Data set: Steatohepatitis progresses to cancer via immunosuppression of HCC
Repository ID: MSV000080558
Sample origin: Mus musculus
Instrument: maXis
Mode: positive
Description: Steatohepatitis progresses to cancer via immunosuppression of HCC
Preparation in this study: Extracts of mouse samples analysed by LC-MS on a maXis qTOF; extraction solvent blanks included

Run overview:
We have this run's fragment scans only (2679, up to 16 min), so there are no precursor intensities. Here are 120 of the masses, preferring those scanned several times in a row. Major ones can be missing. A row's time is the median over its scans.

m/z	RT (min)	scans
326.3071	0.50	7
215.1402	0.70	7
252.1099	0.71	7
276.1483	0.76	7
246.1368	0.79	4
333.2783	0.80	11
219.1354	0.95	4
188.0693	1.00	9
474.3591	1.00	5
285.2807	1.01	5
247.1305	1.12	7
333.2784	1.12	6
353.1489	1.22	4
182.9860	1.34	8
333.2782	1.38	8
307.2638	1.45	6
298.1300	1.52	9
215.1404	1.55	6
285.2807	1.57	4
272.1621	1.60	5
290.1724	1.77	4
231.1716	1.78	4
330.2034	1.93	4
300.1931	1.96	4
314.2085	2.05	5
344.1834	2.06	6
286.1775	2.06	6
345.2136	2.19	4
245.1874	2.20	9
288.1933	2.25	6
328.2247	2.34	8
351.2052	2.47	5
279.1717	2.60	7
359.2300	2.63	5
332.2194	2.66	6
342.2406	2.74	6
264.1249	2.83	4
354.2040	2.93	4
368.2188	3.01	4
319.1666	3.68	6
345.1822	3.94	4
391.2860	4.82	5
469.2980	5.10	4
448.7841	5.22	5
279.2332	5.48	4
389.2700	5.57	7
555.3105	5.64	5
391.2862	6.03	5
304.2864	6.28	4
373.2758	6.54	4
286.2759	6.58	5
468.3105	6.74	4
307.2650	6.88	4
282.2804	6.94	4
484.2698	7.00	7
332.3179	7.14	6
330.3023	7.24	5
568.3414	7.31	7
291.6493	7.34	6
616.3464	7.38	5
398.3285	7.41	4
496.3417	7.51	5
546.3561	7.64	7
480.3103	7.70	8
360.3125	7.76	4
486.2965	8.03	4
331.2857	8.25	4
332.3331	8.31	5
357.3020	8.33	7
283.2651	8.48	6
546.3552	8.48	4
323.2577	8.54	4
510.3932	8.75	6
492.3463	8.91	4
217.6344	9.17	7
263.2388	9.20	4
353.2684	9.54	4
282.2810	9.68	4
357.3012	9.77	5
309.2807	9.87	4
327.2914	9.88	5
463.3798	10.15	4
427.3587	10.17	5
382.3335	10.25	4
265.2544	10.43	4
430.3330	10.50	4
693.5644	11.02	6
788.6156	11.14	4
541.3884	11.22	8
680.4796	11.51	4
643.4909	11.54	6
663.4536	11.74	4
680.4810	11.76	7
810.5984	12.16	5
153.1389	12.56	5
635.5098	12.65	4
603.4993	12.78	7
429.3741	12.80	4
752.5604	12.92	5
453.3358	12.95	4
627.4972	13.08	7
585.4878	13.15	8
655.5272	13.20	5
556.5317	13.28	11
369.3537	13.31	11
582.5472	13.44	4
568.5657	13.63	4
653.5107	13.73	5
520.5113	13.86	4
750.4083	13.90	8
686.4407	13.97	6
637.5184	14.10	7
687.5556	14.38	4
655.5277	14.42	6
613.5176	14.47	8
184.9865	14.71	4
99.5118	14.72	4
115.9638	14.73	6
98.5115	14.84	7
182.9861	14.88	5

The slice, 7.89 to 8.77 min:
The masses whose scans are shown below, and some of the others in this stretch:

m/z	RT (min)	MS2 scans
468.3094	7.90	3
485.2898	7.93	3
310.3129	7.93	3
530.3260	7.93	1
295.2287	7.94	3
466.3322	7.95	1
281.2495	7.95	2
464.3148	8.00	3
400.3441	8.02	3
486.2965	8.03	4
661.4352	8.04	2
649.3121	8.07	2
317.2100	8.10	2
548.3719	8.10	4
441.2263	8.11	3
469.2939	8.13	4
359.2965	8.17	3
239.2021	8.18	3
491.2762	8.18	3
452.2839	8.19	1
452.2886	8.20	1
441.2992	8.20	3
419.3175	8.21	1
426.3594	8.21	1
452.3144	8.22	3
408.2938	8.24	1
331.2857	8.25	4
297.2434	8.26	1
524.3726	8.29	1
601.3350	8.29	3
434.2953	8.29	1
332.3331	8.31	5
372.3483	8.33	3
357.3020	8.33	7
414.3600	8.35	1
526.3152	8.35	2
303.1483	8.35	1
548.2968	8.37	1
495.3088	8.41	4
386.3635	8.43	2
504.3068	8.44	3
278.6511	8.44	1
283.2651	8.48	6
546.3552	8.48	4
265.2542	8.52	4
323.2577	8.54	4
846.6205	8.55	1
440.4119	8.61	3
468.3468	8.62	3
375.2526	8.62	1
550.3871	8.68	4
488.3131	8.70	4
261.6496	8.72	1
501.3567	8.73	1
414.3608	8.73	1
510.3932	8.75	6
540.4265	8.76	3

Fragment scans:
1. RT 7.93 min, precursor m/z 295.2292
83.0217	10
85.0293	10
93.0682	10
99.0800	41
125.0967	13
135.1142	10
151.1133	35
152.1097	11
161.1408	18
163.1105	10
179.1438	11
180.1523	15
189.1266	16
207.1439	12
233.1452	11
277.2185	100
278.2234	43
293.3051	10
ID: Tentative composition C18H31O3+.
Peaks: m/z 85.0293 C4H5O2+; m/z 99.0800 C6H11O+ (loss of C12H20O2); m/z 125.0967 C8H13O+ (loss of C10H18O2); m/z 179.1438 C12H19O+ (loss of C6H12O2); m/z 277.2185 C18H29O2+ (loss of H2O)

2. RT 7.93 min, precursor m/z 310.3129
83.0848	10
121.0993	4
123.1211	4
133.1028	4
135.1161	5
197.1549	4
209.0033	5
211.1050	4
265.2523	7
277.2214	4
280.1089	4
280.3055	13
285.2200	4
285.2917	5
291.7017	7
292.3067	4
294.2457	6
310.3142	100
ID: Small ions: 83.0848 C6H11+. No formula scored well. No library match.

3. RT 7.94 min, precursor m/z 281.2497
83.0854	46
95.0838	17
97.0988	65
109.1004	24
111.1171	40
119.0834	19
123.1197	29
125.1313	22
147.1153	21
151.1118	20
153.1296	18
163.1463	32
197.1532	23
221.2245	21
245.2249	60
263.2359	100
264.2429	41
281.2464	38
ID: Ion formula C18H33O2+; adduct and structure open. A better scan would help confirm this.

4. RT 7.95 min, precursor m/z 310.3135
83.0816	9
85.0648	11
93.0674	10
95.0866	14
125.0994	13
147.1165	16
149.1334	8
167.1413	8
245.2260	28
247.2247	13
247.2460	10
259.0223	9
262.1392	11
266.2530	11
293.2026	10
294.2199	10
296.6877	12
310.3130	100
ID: Tentative composition C20H40NO+. A better scan would help confirm this.

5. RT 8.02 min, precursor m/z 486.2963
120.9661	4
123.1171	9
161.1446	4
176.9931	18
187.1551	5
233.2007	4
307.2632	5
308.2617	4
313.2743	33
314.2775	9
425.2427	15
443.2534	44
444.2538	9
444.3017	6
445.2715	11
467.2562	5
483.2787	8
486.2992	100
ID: A weak lead: LPE O-18:2, C23H46NO6P, [M+Na]+.
Peaks: m/z 123.1171 C9H15+; m/z 176.9931 C3H7NaO5P+; m/z 313.2743 C19H37O3+ (loss of C4H9NNaO3P); m/z 425.2427 C21H39NaO5P+ (loss of C2H7NO); m/z 443.2534 C21H41NaO6P+ (loss of C2H5N); m/z 486.2992 precursor

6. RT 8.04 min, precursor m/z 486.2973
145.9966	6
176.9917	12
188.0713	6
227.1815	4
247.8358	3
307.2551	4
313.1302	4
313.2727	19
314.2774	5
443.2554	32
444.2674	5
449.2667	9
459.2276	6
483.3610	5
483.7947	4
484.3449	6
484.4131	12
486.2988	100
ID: A weak lead: LPE O-18:2, C23H46NO6P, [M+Na]+. A better scan would help confirm this.
Peaks: m/z 176.9917 C3H7NaO5P+; m/z 188.0713 C11H10NO2+; m/z 227.1815 C17H23+; m/z 313.2727 C19H37O3+ (loss of C4H9NNaO3P); m/z 443.2554 C21H41NaO6P+ (loss of C2H5N); m/z 486.2988 precursor

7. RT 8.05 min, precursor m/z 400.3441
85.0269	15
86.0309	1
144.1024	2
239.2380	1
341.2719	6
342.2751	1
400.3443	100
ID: Ion formula C23H46NO4+; adduct and structure open.

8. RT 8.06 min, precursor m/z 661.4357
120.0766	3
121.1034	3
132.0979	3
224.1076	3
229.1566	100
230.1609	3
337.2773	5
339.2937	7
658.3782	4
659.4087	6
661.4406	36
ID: Tentative composition C36H61N4O5S+. A better scan would help confirm this.
Peaks: m/z 229.1566 C11H21N2O3+; m/z 661.4406 precursor

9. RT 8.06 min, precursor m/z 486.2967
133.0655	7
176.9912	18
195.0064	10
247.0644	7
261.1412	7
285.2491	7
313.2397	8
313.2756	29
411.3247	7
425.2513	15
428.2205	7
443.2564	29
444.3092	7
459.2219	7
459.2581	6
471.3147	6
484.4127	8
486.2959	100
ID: Tentative composition C23H46NNaO6P+.

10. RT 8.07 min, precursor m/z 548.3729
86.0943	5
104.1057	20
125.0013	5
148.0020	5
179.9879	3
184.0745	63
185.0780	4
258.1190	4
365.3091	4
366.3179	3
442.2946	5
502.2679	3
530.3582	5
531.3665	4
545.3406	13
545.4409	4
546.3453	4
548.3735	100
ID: Probably LPC 20:2, C28H54NO7P, as [M+H]+.
Peaks: m/z 125.0013 C2H6O4P+; m/z 184.0745 C5H15NO4P+; m/z 366.3179 C26H40N+; m/z 442.2946 C20H45NO7P+ (loss of C8H10); m/z 530.3582 C28H53NO6P+ (loss of H2O); m/z 548.3735 precursor

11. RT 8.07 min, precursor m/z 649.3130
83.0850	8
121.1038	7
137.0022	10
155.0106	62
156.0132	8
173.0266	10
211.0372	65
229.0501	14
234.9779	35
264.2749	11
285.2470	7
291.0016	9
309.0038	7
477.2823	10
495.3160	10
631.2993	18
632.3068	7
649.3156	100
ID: Tentative composition C27H55O13P2+.
Peaks: m/z 83.0850 C6H11+; m/z 155.0106 C3H8O5P+; m/z 211.0372 C6H12O6P+; m/z 229.0501 C13H9O4+; m/z 477.2823 C20H46O10P+ (loss of C7H9O3P); m/z 495.3160 C24H47O10+ (loss of C3H8O3P2); m/z 631.2993 C27H53O12P2+ (loss of H2O); m/z 649.3156 precursor

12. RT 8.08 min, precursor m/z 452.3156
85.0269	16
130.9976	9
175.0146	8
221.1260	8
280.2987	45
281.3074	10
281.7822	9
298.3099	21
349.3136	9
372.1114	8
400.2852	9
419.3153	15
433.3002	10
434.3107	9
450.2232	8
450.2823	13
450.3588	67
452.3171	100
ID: Tentative composition C22H47NO6P+. A better scan would help confirm this.

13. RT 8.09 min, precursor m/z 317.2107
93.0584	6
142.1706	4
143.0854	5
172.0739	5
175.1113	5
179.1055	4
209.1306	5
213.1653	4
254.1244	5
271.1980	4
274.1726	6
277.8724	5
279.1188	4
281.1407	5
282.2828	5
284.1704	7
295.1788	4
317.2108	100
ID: Tentative composition C20H29O3+. A better scan would help confirm this.

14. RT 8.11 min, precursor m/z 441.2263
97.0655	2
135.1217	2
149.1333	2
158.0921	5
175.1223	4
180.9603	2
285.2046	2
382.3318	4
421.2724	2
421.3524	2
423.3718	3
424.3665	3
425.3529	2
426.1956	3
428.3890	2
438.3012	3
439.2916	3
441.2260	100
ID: Tentative composition C24H34NaO6+. A better scan would help confirm this.

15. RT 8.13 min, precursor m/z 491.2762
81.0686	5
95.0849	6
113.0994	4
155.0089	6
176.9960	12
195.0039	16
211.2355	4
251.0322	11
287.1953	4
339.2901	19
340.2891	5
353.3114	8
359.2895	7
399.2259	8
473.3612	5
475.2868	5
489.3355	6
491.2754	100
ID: Tentative composition C22H45NaO8P+. A better scan would help confirm this.

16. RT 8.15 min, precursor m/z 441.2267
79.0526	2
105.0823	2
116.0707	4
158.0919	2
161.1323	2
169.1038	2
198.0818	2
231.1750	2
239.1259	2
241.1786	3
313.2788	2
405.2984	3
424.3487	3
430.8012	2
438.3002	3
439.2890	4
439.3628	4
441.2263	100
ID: Tentative composition C24H34NaO6+. A better scan would help confirm this.

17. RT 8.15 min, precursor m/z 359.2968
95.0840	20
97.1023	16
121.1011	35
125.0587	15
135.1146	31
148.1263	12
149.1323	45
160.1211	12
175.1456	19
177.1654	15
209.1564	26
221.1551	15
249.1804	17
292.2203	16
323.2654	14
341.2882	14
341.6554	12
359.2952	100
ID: Tentative composition C24H39O2+.

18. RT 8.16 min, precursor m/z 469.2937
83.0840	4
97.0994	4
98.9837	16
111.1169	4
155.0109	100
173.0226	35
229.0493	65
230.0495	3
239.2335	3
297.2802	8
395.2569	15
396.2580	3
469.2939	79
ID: Lipid LPG O-16:1 (C22H45O8P, [M+H]+); chains and positions are not fixed.
Peaks: m/z 98.9837 H4O4P+; m/z 155.0109 C3H8O5P+; m/z 297.2802 C19H37O2+ (loss of C3H9O6P); m/z 395.2569 C19H40O6P+ (loss of C3H6O2); m/z 469.2939 precursor

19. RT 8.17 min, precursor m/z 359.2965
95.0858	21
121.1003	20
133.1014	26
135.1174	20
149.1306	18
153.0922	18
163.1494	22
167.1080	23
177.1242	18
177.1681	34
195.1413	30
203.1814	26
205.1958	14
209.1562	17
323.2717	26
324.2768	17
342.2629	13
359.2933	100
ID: Ion formula C24H39O2+; adduct and structure open.

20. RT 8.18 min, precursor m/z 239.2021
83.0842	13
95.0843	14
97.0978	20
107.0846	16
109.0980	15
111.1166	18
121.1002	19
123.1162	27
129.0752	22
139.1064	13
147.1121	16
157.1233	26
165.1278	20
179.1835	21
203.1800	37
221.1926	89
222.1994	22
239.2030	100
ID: Ion formula C15H27O2+; adduct and structure open.

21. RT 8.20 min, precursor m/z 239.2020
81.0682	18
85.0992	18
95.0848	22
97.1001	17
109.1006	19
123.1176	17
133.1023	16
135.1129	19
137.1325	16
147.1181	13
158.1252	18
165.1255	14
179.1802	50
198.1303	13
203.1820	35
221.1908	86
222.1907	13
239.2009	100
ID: Ion formula C15H27O2+; adduct and structure open. A better scan would help confirm this.

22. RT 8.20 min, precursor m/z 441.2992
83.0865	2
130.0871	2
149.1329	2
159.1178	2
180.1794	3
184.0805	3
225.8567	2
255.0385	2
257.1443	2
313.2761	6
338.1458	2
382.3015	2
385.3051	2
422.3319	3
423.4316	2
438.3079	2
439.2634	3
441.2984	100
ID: Ion formula C26H42NaO4+; adduct and structure open. This ion alone may not settle the call.

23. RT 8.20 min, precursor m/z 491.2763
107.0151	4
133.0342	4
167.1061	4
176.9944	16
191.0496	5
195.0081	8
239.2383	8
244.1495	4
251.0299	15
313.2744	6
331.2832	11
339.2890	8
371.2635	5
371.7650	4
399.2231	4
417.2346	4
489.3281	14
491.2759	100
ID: Appears at about the same time as scan 18, and the two masses fit one molecule, C22H45O8P, as [M+H]+ there and [M+Na]+ here. So this ion is probably C22H45NaO8P+.

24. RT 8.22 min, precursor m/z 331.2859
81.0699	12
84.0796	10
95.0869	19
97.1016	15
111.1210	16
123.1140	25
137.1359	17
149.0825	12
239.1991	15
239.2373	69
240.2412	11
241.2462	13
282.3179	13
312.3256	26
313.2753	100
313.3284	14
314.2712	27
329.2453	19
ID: Mass differences fit H2O to 313.2753. Small ions: 97.1016 C7H13+, 95.0869 C7H11+, 81.0699 C6H9+. No formula scored well. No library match.

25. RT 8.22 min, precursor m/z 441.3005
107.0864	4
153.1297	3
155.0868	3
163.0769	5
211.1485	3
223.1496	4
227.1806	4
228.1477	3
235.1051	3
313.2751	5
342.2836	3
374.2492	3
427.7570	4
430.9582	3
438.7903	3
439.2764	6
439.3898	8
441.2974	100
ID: Small ions: 155.0868 C12H11+, 107.0864 C8H11+. No formula scored well. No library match.

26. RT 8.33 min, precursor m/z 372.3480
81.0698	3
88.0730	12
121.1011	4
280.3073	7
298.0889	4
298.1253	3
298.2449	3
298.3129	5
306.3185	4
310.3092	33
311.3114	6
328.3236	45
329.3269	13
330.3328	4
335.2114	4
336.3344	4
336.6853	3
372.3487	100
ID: Ion formula C22H46NO3+; adduct and structure open.
Peaks: m/z 81.0698 C6H9+; m/z 121.1011 C9H13+; m/z 298.3129 C19H40NO+ (loss of C3H6O2); m/z 306.3185 C21H40N+; m/z 310.3092 C20H40NO+ (loss of C2H6O2); m/z 328.3236 C20H42NO2+ (loss of C2H4O); m/z 372.3487 precursor

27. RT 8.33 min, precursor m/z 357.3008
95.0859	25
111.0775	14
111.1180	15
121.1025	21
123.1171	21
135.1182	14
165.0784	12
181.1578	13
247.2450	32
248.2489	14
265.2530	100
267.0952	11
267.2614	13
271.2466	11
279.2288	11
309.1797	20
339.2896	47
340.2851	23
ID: Ion formula C21H41O4+; adduct and structure open.
Peaks: m/z 95.0859 C7H11+; m/z 111.1180 C8H15+; m/z 121.1025 C9H13+; m/z 123.1171 C9H15+; m/z 135.1182 C10H15+; m/z 181.1578 C12H21O+ (loss of C9H20O3); m/z 265.2530 C18H33O+ (loss of C3H8O3); m/z 339.2896 C21H39O3+ (loss of H2O)

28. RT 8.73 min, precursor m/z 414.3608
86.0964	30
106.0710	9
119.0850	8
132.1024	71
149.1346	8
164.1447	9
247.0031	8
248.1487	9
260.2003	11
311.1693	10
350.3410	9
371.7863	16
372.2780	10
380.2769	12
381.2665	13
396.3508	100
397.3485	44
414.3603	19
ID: Ion formula C24H48NO4+; adduct and structure open.
Peaks: m/z 86.0964 C5H12N+; m/z 119.0850 C9H11+; m/z 132.1024 C6H14NO2+; m/z 164.1447 C11H18N+; m/z 350.3410 C23H44NO+ (loss of CH2O2 + H2O); m/z 396.3508 C24H46NO3+ (loss of H2O); m/z 414.3603 precursor

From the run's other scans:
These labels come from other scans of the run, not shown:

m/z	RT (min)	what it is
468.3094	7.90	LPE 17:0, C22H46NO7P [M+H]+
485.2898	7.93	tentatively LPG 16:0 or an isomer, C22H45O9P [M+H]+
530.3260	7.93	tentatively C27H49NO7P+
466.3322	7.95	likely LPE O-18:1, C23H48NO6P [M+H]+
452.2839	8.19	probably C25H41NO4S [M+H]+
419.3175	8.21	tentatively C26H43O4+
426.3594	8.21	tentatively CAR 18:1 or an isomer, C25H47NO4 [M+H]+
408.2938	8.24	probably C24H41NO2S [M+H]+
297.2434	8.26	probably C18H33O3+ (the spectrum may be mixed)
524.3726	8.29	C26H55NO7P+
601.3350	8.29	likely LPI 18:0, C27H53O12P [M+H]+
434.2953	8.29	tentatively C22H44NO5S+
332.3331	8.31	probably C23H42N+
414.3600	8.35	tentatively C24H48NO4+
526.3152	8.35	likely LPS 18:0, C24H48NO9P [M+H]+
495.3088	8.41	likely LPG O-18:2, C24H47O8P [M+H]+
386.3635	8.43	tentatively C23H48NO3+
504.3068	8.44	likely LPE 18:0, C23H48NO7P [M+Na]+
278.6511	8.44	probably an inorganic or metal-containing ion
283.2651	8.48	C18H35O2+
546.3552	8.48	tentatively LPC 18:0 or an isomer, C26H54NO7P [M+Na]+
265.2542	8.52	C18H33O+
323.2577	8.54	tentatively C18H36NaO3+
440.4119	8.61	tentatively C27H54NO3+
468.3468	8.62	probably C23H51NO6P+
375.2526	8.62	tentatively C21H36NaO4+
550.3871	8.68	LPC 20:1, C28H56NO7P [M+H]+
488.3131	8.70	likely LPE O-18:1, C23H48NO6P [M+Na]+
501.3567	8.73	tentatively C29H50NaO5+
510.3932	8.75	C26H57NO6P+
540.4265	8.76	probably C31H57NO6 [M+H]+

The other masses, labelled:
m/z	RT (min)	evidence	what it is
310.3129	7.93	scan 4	tentatively C20H40NO+
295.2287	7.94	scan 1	tentatively C18H31O3+
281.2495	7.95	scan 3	probably C18H33O2+
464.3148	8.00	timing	probably [M+H]+ of the molecule that gives 486.2965 (tentatively LPE O-18:2)
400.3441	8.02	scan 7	probably C23H46NO4+
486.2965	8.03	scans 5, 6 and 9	tentatively LPE O-18:2, C23H46NO6P [M+Na]+
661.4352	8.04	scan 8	tentatively C36H61N4O5S+
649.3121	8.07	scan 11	tentatively C27H55O13P2+
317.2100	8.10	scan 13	tentatively C20H29O3+
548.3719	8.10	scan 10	likely LPC 20:2, C28H54NO7P [M+H]+
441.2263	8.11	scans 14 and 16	tentatively C24H34NaO6+
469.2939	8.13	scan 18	LPG O-16:1, C22H45O8P [M+H]+
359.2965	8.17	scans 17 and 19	tentatively C24H39O2+
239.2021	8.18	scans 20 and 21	probably C15H27O2+
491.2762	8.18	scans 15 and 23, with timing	probably [M+Na]+ of the molecule that gives 469.2939 (LPG O-16:1)
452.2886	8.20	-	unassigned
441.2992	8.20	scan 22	probably C26H42NaO4+
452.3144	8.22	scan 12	tentatively C22H47NO6P+
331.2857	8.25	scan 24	unassigned
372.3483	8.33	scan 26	C22H46NO3+
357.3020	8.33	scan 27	C21H41O4+
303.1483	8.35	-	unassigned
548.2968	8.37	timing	probably [M+Na]+ of the molecule that gives 526.3152 (likely LPS 18:0)
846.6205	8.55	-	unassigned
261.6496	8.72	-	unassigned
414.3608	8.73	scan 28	C24H48NO4+

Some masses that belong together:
- At 8.03 min, 2 masses probably come from one molecule, tentatively LPE O-18:2 (C23H46NO6P): 486.2965 [M+Na]+ and 464.3148 [M+H]+.
- At 8.13 min, 2 masses probably come from one molecule, LPG O-16:1 (C22H45O8P): 469.2939 [M+H]+ and 491.2762 [M+Na]+.
- At 8.35 min, 2 masses probably come from one molecule, likely LPS 18:0 (C24H48NO9P): 526.3152 [M+H]+ and 548.2968 [M+Na]+.